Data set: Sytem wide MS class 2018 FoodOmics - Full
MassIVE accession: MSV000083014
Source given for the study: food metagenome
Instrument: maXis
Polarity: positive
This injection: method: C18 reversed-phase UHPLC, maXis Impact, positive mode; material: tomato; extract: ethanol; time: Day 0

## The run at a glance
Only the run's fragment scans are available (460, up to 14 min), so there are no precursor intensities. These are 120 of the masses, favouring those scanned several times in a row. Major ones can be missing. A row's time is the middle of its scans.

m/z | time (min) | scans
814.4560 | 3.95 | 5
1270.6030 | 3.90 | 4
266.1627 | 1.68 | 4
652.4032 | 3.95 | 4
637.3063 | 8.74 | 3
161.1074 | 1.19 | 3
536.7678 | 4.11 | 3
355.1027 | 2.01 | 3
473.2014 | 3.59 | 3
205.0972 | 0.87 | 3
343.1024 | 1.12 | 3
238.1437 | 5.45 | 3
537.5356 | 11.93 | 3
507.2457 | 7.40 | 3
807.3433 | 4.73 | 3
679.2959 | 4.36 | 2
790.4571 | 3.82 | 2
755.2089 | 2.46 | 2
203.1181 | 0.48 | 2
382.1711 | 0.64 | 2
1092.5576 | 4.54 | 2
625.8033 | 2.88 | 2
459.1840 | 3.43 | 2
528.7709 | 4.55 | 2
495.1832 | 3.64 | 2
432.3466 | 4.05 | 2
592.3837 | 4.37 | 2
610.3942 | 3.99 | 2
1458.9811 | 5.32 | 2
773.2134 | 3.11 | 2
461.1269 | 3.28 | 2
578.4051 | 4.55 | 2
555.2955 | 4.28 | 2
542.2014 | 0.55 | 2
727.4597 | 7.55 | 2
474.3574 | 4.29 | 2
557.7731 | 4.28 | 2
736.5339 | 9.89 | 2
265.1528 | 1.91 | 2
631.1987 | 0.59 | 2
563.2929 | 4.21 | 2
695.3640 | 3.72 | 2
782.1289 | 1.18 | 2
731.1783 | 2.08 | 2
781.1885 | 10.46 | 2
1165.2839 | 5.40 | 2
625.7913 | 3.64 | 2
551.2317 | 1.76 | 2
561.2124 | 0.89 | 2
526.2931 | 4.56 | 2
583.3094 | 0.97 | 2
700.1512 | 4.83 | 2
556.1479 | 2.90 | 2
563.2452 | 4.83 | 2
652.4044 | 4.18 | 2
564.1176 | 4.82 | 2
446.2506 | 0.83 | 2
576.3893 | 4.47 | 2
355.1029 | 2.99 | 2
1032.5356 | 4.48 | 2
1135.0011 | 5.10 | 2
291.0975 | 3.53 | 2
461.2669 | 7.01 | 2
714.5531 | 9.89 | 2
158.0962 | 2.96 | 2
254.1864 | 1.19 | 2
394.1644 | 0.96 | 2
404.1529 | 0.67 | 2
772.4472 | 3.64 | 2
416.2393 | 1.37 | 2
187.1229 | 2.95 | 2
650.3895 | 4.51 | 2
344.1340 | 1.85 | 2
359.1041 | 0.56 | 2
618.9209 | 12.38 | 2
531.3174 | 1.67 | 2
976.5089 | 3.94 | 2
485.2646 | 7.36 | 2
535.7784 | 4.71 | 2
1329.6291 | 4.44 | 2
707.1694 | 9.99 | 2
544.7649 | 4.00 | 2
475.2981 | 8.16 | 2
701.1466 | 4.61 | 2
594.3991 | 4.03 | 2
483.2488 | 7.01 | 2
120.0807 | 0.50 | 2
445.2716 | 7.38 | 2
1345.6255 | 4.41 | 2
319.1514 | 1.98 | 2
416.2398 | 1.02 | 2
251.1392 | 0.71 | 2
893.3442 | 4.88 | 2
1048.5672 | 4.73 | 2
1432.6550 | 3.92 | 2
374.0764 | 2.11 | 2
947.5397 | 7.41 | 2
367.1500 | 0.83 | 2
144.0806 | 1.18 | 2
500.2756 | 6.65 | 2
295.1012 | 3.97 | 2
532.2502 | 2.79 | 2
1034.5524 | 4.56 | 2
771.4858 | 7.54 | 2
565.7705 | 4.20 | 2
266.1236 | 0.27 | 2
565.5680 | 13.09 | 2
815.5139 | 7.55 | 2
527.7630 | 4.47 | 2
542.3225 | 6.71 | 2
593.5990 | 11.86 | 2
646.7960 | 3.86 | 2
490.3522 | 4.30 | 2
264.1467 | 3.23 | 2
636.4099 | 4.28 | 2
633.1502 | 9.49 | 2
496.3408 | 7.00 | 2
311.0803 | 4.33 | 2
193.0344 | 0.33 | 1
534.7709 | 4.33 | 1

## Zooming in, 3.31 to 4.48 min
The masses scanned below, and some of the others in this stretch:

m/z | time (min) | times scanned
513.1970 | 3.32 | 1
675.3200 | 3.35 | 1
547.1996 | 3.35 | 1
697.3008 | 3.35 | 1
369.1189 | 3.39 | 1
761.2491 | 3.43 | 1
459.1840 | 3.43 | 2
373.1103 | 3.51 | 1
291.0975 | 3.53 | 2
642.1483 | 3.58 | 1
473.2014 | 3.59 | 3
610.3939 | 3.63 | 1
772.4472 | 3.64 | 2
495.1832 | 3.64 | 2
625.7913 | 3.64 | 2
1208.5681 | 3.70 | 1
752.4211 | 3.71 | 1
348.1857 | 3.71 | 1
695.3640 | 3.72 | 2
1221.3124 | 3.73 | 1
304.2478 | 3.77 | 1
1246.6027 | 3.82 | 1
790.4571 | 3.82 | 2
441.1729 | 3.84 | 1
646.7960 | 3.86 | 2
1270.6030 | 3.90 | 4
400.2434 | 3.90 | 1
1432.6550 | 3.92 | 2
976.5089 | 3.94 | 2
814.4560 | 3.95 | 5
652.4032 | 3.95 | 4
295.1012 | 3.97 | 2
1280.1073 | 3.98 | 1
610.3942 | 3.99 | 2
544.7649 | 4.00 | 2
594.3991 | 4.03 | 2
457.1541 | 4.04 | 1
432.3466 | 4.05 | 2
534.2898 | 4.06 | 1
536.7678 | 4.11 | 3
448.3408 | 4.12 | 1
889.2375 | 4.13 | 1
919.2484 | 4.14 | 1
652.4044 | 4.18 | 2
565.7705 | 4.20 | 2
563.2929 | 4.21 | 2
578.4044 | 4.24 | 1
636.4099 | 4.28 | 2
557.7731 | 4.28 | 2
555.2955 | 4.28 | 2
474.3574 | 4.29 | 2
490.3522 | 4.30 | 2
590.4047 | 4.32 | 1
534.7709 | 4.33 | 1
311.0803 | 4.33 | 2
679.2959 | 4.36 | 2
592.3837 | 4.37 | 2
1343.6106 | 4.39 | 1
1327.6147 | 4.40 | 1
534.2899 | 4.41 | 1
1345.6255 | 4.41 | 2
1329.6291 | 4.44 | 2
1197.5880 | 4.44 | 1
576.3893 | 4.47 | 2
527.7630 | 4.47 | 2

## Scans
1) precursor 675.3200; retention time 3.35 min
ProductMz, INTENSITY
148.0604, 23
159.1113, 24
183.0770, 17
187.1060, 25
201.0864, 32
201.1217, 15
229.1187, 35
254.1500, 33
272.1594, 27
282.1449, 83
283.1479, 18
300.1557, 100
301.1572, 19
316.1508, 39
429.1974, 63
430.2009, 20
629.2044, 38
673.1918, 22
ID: Ion C28H47N6O13+, likely [M+H]+ of C28H46N6O13; structure open. Class: Carboxylic acids and derivatives.
Assigned peaks: 300.1557 C13H22N3O5+; 282.1449 C13H20N3O4+; 272.1594 C12H22N3O4+; 254.1500 C12H20N3O3+; 201.0864 C8H13N2O4+; 183.0770 C8H11N2O3+; 148.0604 C5H10NO4+
Ranked candidates for C28H46N6O13 [M+H]+: CC(=O)NC(C)C(=O)NC(CO)C(=O)NC(C(=O)NC(CCC(=O)O)C(=O)NC(C(=O)NC(CCC(=O)O)C(=O)O)C(C)C)C(C)C (in silico) (0.15); none of these (0.85)

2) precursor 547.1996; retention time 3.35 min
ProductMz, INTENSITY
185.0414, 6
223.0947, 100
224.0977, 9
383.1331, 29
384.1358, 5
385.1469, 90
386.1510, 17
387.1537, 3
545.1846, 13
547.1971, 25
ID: Ion C22H36NaO14+, likely [M+Na]+ of C22H36O14; structure open.
Assigned peaks: 547.1971 precursor; 385.1469 C16H26NaO9+; 223.0947 C10H16NaO4+; 185.0414 C6H10NaO5+

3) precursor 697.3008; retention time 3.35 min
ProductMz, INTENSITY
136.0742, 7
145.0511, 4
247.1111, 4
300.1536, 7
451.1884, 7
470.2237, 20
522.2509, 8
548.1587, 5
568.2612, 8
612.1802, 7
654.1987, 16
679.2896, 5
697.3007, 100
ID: Elutes with scan 1, and together they fit one molecule, C28H46N6O13, as [M+H]+ there and [M+Na]+ here. So this ion is probably C28H46N6NaO13+.
Assigned peaks: 697.3007 precursor; 679.2896 C28H44N6NaO12+ loss of H2O; 568.2612 C25H38N5O10+; 145.0511 C7H5N4+; 136.0742 C6H8N4+•

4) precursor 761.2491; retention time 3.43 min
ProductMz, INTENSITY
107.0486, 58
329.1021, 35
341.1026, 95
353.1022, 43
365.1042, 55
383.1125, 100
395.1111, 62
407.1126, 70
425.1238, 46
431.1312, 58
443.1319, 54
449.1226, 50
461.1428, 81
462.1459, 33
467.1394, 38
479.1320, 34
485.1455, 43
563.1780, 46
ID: Ion C33H45O20+, likely [M+H]+ of C33H44O20; structure open.
Assigned peaks: 563.1780 C20H35O18+; 467.1394 C18H27O14+; 461.1428 C23H25O10+; 443.1319 C23H23O9+; 431.1312 C22H23O9+; 407.1126 C23H19O7+; 395.1111 C22H19O7+; 383.1125 C21H19O7+; 353.1022 C20H17O6+; 341.1026 C19H17O6+; 329.1021 C18H17O6+; 107.0486 C7H7O+

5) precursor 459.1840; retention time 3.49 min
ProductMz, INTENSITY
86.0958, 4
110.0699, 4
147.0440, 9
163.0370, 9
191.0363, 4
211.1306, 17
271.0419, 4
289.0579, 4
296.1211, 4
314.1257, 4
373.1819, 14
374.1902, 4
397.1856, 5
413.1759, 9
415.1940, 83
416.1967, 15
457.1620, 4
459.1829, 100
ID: Ion C19H32NaO11+, likely [M+Na]+ of C19H32O11; structure open.
Assigned peaks: 459.1829 precursor; 415.1940 C18H32NaO9+ loss of CO2; 413.1759 C18H30NaO9+ loss of CH2O2; 373.1819 C16H30NaO8+ loss of C3H2O3; 271.0419 C9H12NaO8+; 211.1306 C10H20NaO3+; 163.0370 C7H8NaO3+; 147.0440 C9H7O2+

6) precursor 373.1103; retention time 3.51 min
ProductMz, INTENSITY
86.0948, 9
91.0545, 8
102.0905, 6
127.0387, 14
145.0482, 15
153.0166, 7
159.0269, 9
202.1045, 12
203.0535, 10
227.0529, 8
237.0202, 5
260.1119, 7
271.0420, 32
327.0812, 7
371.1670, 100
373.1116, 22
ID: By mass alone: 127.0387 C6H7O3+, 91.0545 C7H7+.

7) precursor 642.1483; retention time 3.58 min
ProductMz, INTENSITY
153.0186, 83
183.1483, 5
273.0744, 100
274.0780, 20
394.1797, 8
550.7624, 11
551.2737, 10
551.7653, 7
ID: Tentative formulas, best first: C30H28NO15+ 0.10.

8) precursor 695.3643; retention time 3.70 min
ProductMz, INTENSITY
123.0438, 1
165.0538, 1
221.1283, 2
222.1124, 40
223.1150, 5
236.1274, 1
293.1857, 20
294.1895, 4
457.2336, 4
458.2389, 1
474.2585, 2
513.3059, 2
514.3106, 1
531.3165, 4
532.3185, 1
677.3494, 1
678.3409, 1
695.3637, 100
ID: Ion C37H51N4O9+, likely [M+H]+ of C37H50N4O9; structure open. Class: Phenols.
Assigned peaks: 695.3637 precursor; 531.3165 C28H43N4O6+; 474.2585 C25H36N3O6+; 457.2336 C25H33N2O6+; 293.1857 C16H25N2O3+; 222.1124 C12H16NO3+; 221.1283 C12H17N2O2+
Ranked candidates for C37H50N4O9 [M+H]+: NCCCN(CCCCN(CCCNC(=O)CCc1ccc(O)c(O)c1)C(=O)CCc1ccc(O)c(O)c1)C(=O)CCc1ccc(O)c(O)c1 (0.19); O=C(CCc1ccc(O)c(O)c1)NCCCNCCCCN(CCCNC(=O)CCc1ccc(O)c(O)c1)C(=O)CCc1ccc(O)c(O)c1 (in silico) (0.19); none of these (0.62)

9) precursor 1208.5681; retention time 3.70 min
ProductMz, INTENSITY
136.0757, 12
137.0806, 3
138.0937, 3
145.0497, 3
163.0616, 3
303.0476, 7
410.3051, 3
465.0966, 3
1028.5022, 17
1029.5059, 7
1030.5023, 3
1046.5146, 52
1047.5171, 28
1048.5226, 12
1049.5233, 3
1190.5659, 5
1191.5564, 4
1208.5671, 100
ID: Precursor loses C6H10O5 to 1046.5146, C6H12O6 to 1028.5022. By mass alone: 136.0757 C8H10NO+. Possible markers: 136.0757 (tyrosine immonium).

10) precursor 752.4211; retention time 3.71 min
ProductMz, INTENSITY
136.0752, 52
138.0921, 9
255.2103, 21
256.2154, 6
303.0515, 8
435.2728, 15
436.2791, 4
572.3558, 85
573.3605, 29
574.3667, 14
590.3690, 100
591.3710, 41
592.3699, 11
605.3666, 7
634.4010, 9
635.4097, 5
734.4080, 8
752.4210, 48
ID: Precursor loses C6H10O5 to 590.3690, C6H12O6 to 572.3558. Tentative formulas, best first: C37H63NNaO13+ 0.08.

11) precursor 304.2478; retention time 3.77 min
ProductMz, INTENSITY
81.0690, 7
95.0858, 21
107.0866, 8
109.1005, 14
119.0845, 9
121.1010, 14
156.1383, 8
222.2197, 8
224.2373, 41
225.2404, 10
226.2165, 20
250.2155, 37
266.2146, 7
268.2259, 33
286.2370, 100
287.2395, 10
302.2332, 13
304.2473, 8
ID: Ion C16H34NO4+, likely [M+H]+ of C16H33NO4; structure open.
Assigned peaks: 304.2473 precursor; 286.2370 C16H32NO3+ loss of H2O; 268.2259 C16H30NO2+ loss of 2 H2O; 250.2155 C16H28NO+ loss of 3 H2O; 226.2165 C14H28NO+ loss of C2H6O3; 224.2373 C15H30N+ loss of CH4O4; 156.1383 C9H18NO+; 121.1010 C9H13+; 119.0845 C9H11+; 109.1005 C8H13+; 95.0858 C7H11+; 81.0690 C6H9+

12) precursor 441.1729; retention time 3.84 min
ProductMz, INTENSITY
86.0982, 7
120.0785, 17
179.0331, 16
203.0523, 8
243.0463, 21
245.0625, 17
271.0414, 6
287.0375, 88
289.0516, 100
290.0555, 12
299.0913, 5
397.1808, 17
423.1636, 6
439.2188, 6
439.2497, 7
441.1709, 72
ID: Ion C19H30NaO10+, likely [M+Na]+ of C19H30O10; structure open.
Assigned peaks: 441.1709 precursor; 423.1636 C19H28NaO9+ loss of H2O; 397.1808 C18H30NaO8+ loss of CO2; 299.0913 C17H15O5+; 289.0516 C9H14NaO9+; 287.0375 C9H12NaO9+; 271.0414 C9H12NaO8+; 245.0625 C8H14NaO7+; 243.0463 C8H12NaO7+; 203.0523 C6H12NaO6+; 179.0331 C9H7O4+

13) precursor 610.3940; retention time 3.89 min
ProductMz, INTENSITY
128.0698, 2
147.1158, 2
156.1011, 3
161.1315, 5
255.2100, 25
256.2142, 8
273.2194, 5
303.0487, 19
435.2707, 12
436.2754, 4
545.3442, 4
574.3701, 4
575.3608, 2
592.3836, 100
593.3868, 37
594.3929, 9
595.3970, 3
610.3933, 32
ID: Ion C33H56NO9+, likely [M+H]+ of C33H55NO9; structure open. Class: Steroids and steroid derivatives.
Assigned peaks: 610.3933 precursor; 592.3836 C33H54NO8+ loss of H2O; 574.3701 C33H52NO7+ loss of 2 H2O; 303.0487 C15H11O7+; 273.2194 C19H29O+; 255.2100 C19H27+; 161.1315 C12H17+
Ranked candidates for C33H55NO9 [M+H]+: CC1C2C(CC3C4CCC5CC(OC6OC(CO)C(O)C(O)C6O)CCC5(C)C4CCC32C)OC12NCC(CO)CC2O (in silico) (0.18); none of these (0.82)

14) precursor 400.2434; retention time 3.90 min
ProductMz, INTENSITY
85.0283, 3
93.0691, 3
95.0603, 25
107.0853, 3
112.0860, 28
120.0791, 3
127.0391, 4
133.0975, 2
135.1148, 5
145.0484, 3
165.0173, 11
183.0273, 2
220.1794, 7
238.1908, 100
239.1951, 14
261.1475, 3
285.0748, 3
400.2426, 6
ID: Ion C19H34N3O6+, likely [M+H]+ of C19H33N3O6; structure open.
Assigned peaks: 400.2426 precursor; 238.1908 C13H24N3O+; 220.1794 C13H22N3+; 165.0173 C8H5O4+; 127.0391 C6H7O3+; 112.0860 C5H10N3+; 95.0603 C5H7N2+
Ranked candidates for C19H33N3O6 [M+H]+: CCCCCCCC(=O)NCCc1cncn1C1OC(CO)C(O)C(O)C1O (in silico) (0.18); none of these (0.82)

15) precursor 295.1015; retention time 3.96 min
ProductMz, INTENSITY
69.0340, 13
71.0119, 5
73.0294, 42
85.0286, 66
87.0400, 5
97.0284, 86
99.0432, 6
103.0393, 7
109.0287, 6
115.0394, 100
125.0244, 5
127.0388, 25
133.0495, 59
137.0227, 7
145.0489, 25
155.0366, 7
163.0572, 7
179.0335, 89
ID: Ion formula C11H19O9+; adduct and structure open.
Assigned peaks: 179.0335 C9H7O4+; 145.0489 C6H9O4+; 137.0227 C7H5O3+; 133.0495 C5H9O4+; 127.0388 C6H7O3+; 115.0394 C5H7O3+; 109.0287 C6H5O2+; 103.0393 C4H7O3+; 99.0432 C5H7O2+; 97.0284 C5H5O2+; 85.0286 C4H5O2+; 71.0119 C3H3O2+; 69.0340 C4H5O+
Ranked candidates for C11H20O10 [M+H-H2O]+: Vicianose, OC1COC(OCC2OC(O)C(O)C(O)C2O)C(O)C1O (0.05); beta-Gal-(1->3)-Ara, OCC1OC(OC2C(O)COC(O)C2O)C(O)C(O)C1O (0.04); Glcp-(1<->1)-Xylp, OCC1OC(OC2OCC(O)C(O)C2O)C(O)C(O)C1O (0.04); none of these (0.87)

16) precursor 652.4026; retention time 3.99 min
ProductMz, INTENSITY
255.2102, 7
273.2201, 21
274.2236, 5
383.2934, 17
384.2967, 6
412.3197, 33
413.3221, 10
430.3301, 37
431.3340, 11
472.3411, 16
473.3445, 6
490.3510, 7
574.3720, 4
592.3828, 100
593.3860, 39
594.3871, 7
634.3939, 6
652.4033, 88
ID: Ion C35H58NO10+, likely [M+H]+ of C35H57NO10; structure open. Class: Steroids and steroid derivatives.
Assigned peaks: 652.4033 precursor; 634.3939 C35H56NO9+ loss of H2O; 592.3828 C33H54NO8+ loss of C2H4O2; 574.3720 C33H52NO7+ loss of C2H6O3; 490.3510 C29H48NO5+; 472.3411 C29H46NO4+; 430.3301 C27H44NO3+; 412.3197 C27H42NO2+; 383.2934 C26H39O2+; 273.2201 C19H29O+; 255.2102 C19H27+
Ranked candidates for C35H57NO10 [M+H]+: CC(=O)OC1CC(CO)CNC12OC1CC3C4CCC5CC(OC6OC(CO)C(O)C(O)C6O)CCC5(C)C4CCC3(C)C1C2C (in silico) (0.15); none of these (0.85)

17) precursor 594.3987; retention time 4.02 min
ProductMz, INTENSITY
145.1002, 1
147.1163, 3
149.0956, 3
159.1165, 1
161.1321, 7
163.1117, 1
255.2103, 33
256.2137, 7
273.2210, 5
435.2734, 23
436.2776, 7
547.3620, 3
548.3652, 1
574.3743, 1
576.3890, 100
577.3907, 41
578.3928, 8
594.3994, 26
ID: Ion C33H56NO8+, likely [M+H]+ of C33H55NO8; structure open. Class: Steroids and steroid derivatives.
Assigned peaks: 594.3994 precursor; 576.3890 C33H54NO7+ loss of H2O; 435.2734 C25H39O6+; 273.2210 C19H29O+; 255.2103 C19H27+; 161.1321 C12H17+
Ranked candidates for C33H55NO8 [M+H]+: CC1CNC2(OC3CC4C5CCC6CC(OC7OC(CO)C(O)C(O)C7O)CCC6(C)C5CCC4(C)C3C2C)C(O)C1 (in silico) (0.18); none of these (0.82)

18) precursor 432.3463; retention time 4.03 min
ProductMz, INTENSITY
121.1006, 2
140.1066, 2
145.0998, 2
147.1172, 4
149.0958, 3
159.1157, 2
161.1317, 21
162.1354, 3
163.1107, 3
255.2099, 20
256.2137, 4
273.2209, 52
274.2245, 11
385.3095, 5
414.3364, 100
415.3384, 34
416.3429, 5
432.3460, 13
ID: Ion C27H46NO3+, likely [M+H]+ of C27H45NO3; structure open. Class: Steroids and steroid derivatives.
Assigned peaks: 432.3460 precursor; 414.3364 C27H44NO2+ loss of H2O; 385.3095 C26H41O2+ loss of CH5NO; 273.2209 C19H29O+; 255.2099 C19H27+; 161.1317 C12H17+; 147.1172 C11H15+
Ranked candidates for C27H45NO3 [M+H]+: CC1CNC2(OC3CC4C5CCC6CC(O)CCC6(C)C5CCC4(C)C3C2C)C(O)C1 (0.09); CC1CNC2C(C)C3C(CC4C5CCC6CC(O)CCC6(C)C5CCC43C)OC2(O)C1 (0.04); CC1CNC2(CC1O)OC1CC3C4CCC5CC(O)CCC5(C)C4CCC3(C)C1C2C (0.04); none of these (0.83)

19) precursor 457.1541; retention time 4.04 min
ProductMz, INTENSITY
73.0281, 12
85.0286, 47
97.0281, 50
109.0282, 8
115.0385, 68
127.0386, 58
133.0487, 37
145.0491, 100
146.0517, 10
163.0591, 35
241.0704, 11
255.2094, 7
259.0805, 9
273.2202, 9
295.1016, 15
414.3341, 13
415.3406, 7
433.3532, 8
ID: Ion formula C17H29O14+; adduct and structure open. Class: Organooxygen compounds.
Assigned peaks: 295.1016 C11H19O9+; 259.0805 C11H15O7+; 241.0704 C11H13O6+; 163.0591 C6H11O5+; 145.0491 C6H9O4+; 133.0487 C5H9O4+; 127.0386 C6H7O3+; 115.0385 C5H7O3+; 109.0282 C6H5O2+; 97.0281 C5H5O2+; 85.0286 C4H5O2+; 73.0281 C3H5O2+

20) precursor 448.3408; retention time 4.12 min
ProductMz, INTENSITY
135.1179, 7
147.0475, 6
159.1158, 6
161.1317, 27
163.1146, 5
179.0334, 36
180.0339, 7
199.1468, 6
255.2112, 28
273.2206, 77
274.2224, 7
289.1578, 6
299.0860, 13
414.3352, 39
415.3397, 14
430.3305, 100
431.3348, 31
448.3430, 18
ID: Ion formula C27H46NO4+; adduct and structure open. Class: Steroids and steroid derivatives.
Assigned peaks: 448.3430 precursor; 430.3305 C27H44NO3+ loss of H2O; 273.2206 C19H29O+; 255.2112 C19H27+; 199.1468 C15H19+; 179.0334 C9H7O4+; 161.1317 C12H17+; 159.1158 C12H15+

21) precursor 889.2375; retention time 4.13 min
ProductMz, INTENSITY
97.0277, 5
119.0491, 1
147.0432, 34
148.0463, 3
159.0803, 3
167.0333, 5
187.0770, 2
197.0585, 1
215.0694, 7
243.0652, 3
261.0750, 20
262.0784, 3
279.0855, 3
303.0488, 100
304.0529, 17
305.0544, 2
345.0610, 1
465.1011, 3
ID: Ion formula C41H45O22+; adduct and structure open. Class: Flavonoids.
Assigned peaks: 303.0488 C15H11O7+; 261.0750 C14H13O5+; 215.0694 C13H11O3+; 167.0333 C8H7O4+; 147.0432 C9H7O2+; 97.0277 C5H5O2+

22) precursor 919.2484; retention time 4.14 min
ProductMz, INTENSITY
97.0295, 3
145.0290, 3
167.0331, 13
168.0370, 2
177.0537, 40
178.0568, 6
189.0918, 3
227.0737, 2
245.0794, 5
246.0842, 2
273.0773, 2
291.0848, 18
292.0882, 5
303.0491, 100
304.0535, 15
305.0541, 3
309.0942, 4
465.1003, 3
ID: Ion formula C42H47O23+; adduct and structure open. Class: Flavonoids.
Assigned peaks: 303.0491 C15H11O7+; 291.0848 C15H15O6+; 245.0794 C14H13O4+; 177.0537 C10H9O3+; 167.0331 C8H7O4+

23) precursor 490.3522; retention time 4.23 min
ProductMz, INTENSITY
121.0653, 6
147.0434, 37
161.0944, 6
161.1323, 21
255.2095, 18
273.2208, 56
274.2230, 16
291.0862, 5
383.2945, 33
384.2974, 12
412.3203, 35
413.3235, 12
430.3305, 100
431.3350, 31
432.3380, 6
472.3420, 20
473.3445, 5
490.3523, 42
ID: Ion formula C29H48NO5+; adduct and structure open. Class: Steroids and steroid derivatives.
Assigned peaks: 490.3523 precursor; 472.3420 C29H46NO4+ loss of H2O; 430.3305 C27H44NO3+ loss of C2H4O2; 412.3203 C27H42NO2+ loss of C2H6O3; 383.2945 C26H39O2+; 273.2208 C19H29O+; 255.2095 C19H27+; 161.1323 C12H17+; 147.0434 C9H7O2+; 121.0653 C8H9O+

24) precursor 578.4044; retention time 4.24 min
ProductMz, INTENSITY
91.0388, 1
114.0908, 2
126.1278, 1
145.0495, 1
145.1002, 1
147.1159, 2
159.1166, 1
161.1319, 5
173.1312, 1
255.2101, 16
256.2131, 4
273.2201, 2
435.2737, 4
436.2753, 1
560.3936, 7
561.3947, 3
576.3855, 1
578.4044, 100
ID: Ion formula C33H56NO7+; adduct and structure open. Class: Steroids and steroid derivatives.
Assigned peaks: 578.4044 precursor; 560.3936 C33H54NO6+ loss of H2O; 435.2737 C25H39O6+; 273.2201 C19H29O+; 255.2101 C19H27+; 161.1319 C12H17+; 159.1166 C12H15+; 147.1159 C11H15+; 145.1002 C11H13+; 145.0495 C6H9O4+; 126.1278 C8H16N+; 114.0908 C6H12NO+; 91.0388 C3H7O3+

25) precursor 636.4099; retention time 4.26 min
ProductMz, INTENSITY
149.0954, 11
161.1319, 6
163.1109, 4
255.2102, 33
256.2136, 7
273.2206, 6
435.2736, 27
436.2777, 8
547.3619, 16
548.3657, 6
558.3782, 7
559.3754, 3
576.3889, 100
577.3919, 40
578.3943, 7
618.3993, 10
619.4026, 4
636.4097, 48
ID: Ion C35H58NO9+, likely [M+H]+ of C35H57NO9; structure open. Class: Steroids and steroid derivatives.
Assigned peaks: 636.4097 precursor; 618.3993 C35H56NO8+ loss of H2O; 576.3889 C33H54NO7+ loss of C2H4O2; 558.3782 C33H52NO6+ loss of C2H6O3; 547.3619 C32H51O7+ loss of C3H7NO2; 435.2736 C25H39O6+; 273.2206 C19H29O+; 255.2102 C19H27+; 163.1109 C11H15O+; 161.1319 C12H17+; 149.0954 C10H13O+
Ranked candidates for C35H57NO9 [M+H]+: CC(=O)OC1CC(C)CNC12OC1CC3C4CCC5CC(OC6OC(CO)C(O)C(O)C6O)CCC5(C)C4CCC3(C)C1C2C (in silico) (0.19); none of these (0.81)

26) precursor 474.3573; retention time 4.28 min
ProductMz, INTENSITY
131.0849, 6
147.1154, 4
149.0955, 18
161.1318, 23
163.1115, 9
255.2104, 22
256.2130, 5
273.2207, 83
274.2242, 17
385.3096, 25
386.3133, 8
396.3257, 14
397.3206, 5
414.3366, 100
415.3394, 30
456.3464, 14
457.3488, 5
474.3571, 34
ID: Ion formula C29H48NO4+; adduct and structure open. Class: Steroids and steroid derivatives.
Assigned peaks: 474.3571 precursor; 456.3464 C29H46NO3+ loss of H2O; 414.3366 C27H44NO2+ loss of C2H4O2; 396.3257 C27H42NO+ loss of C2H6O3; 385.3096 C26H41O2+ loss of C3H7NO2; 273.2207 C19H29O+; 255.2104 C19H27+; 163.1115 C11H15O+; 161.1318 C12H17+; 149.0955 C10H13O+; 131.0849 C10H11+

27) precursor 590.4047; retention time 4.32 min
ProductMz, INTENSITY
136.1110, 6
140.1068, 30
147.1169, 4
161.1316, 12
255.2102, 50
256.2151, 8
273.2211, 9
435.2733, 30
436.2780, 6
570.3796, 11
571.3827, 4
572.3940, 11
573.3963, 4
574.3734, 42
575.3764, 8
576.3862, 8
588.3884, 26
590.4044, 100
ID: Tentative composition C34H56NO7+.
Assigned peaks: 590.4044 precursor; 576.3862 C33H54NO7+ loss of CH2; 574.3734 C33H52NO7+ loss of CH4; 572.3940 C34H54NO6+ loss of H2O; 435.2733 C25H39O6+; 273.2211 C19H29O+; 255.2102 C19H27+; 161.1316 C12H17+; 147.1169 C11H15+; 140.1068 C8H14NO+; 136.1110 C9H14N+

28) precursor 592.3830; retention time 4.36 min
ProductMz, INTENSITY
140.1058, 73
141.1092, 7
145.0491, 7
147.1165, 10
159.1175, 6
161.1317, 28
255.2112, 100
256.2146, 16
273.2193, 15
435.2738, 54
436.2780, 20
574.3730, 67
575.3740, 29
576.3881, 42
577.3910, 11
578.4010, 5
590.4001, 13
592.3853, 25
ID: Ion C33H54NO8+, likely [M+H]+ of C33H53NO8; structure open. Class: Steroids and steroid derivatives.
Assigned peaks: 592.3853 precursor; 574.3730 C33H52NO7+ loss of H2O; 435.2738 C25H39O6+; 255.2112 C19H27+; 161.1317 C12H17+; 159.1175 C12H15+; 147.1165 C11H15+; 145.0491 C6H9O4+; 140.1058 C8H14NO+

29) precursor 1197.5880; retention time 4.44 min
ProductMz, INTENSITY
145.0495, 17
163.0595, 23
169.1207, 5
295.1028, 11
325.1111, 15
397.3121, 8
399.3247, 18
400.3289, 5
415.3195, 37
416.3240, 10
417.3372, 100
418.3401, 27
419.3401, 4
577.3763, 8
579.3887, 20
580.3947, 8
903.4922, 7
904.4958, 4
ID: Ion formula C56H93O27+; adduct and structure open. Class: Steroids and steroid derivatives.
Assigned peaks: 903.4922 C45H75O18+; 417.3372 C27H45O3+; 415.3195 C27H43O3+; 399.3247 C27H43O2+; 325.1111 C12H21O10+; 295.1028 C11H19O9+; 163.0595 C6H11O5+; 145.0495 C6H9O4+

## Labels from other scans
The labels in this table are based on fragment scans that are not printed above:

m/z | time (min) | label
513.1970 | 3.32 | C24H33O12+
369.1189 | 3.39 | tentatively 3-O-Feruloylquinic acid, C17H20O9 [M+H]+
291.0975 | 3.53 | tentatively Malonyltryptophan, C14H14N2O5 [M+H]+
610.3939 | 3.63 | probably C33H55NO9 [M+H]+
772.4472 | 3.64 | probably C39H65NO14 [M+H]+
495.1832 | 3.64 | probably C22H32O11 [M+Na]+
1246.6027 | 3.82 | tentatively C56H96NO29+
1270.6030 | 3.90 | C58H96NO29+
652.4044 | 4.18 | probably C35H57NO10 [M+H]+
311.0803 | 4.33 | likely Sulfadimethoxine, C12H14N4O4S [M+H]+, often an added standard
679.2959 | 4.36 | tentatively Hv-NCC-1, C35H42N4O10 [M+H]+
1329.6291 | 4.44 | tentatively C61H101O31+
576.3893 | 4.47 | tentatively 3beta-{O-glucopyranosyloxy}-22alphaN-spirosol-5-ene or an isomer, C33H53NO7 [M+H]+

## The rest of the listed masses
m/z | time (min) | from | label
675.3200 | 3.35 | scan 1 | probably C28H46N6O13 [M+H]+
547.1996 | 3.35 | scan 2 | probably C22H36O14 [M+Na]+
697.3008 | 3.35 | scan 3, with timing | probably [M+Na]+ of the molecule that gives 675.3200 (C28H46N6O13)
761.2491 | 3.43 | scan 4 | probably C33H44O20 [M+H]+
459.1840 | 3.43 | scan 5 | probably C19H32O11 [M+Na]+
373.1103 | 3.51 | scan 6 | unknown
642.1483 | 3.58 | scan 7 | unknown
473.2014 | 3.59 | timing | probably [M+H]+ of the molecule that gives 495.1832 (C22H32O11)
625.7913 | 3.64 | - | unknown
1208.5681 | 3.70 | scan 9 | unknown
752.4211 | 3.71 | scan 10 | unknown
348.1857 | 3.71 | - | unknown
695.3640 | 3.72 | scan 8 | probably C37H50N4O9 [M+H]+
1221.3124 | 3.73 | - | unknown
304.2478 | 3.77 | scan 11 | probably C16H33NO4 [M+H]+
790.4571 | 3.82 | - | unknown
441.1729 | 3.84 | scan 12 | probably C19H30O10 [M+Na]+
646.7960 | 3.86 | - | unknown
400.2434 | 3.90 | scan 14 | probably C19H33N3O6 [M+H]+
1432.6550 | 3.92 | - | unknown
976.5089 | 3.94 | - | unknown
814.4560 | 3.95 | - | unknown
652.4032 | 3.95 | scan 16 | probably C35H57NO10 [M+H]+
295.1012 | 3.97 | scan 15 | C11H19O9+
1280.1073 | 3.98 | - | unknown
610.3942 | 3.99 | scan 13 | probably C33H55NO9 [M+H]+
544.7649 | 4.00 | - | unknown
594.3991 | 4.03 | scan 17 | probably C33H55NO8 [M+H]+
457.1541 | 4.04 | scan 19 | C17H29O14+
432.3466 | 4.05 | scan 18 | probably C27H45NO3 [M+H]+
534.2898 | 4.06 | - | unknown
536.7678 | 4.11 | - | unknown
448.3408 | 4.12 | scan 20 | C27H46NO4+
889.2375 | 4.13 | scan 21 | C41H45O22+
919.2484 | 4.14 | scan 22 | C42H47O23+
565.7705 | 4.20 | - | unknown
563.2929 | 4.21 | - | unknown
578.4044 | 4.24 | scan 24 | C33H56NO7+
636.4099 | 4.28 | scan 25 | probably C35H57NO9 [M+H]+
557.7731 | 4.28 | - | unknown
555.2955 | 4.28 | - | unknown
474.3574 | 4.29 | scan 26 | C29H48NO4+
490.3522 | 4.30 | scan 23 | C29H48NO5+
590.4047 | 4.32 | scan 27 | tentatively C34H56NO7+
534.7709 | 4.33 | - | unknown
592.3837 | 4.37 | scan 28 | probably C33H53NO8 [M+H]+
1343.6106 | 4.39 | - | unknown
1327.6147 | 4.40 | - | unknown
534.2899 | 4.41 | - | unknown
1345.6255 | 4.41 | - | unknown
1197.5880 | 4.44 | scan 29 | C56H93O27+
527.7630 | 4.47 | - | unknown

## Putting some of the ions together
- At 3.35 min, 2 masses probably come from one molecule, C28H46N6O13: 675.3200 [M+H]+ and 697.3008 [M+Na]+.
- At 3.64 min, 2 masses probably come from one molecule, C22H32O11: 495.1832 [M+Na]+ and 473.2014 [M+H]+.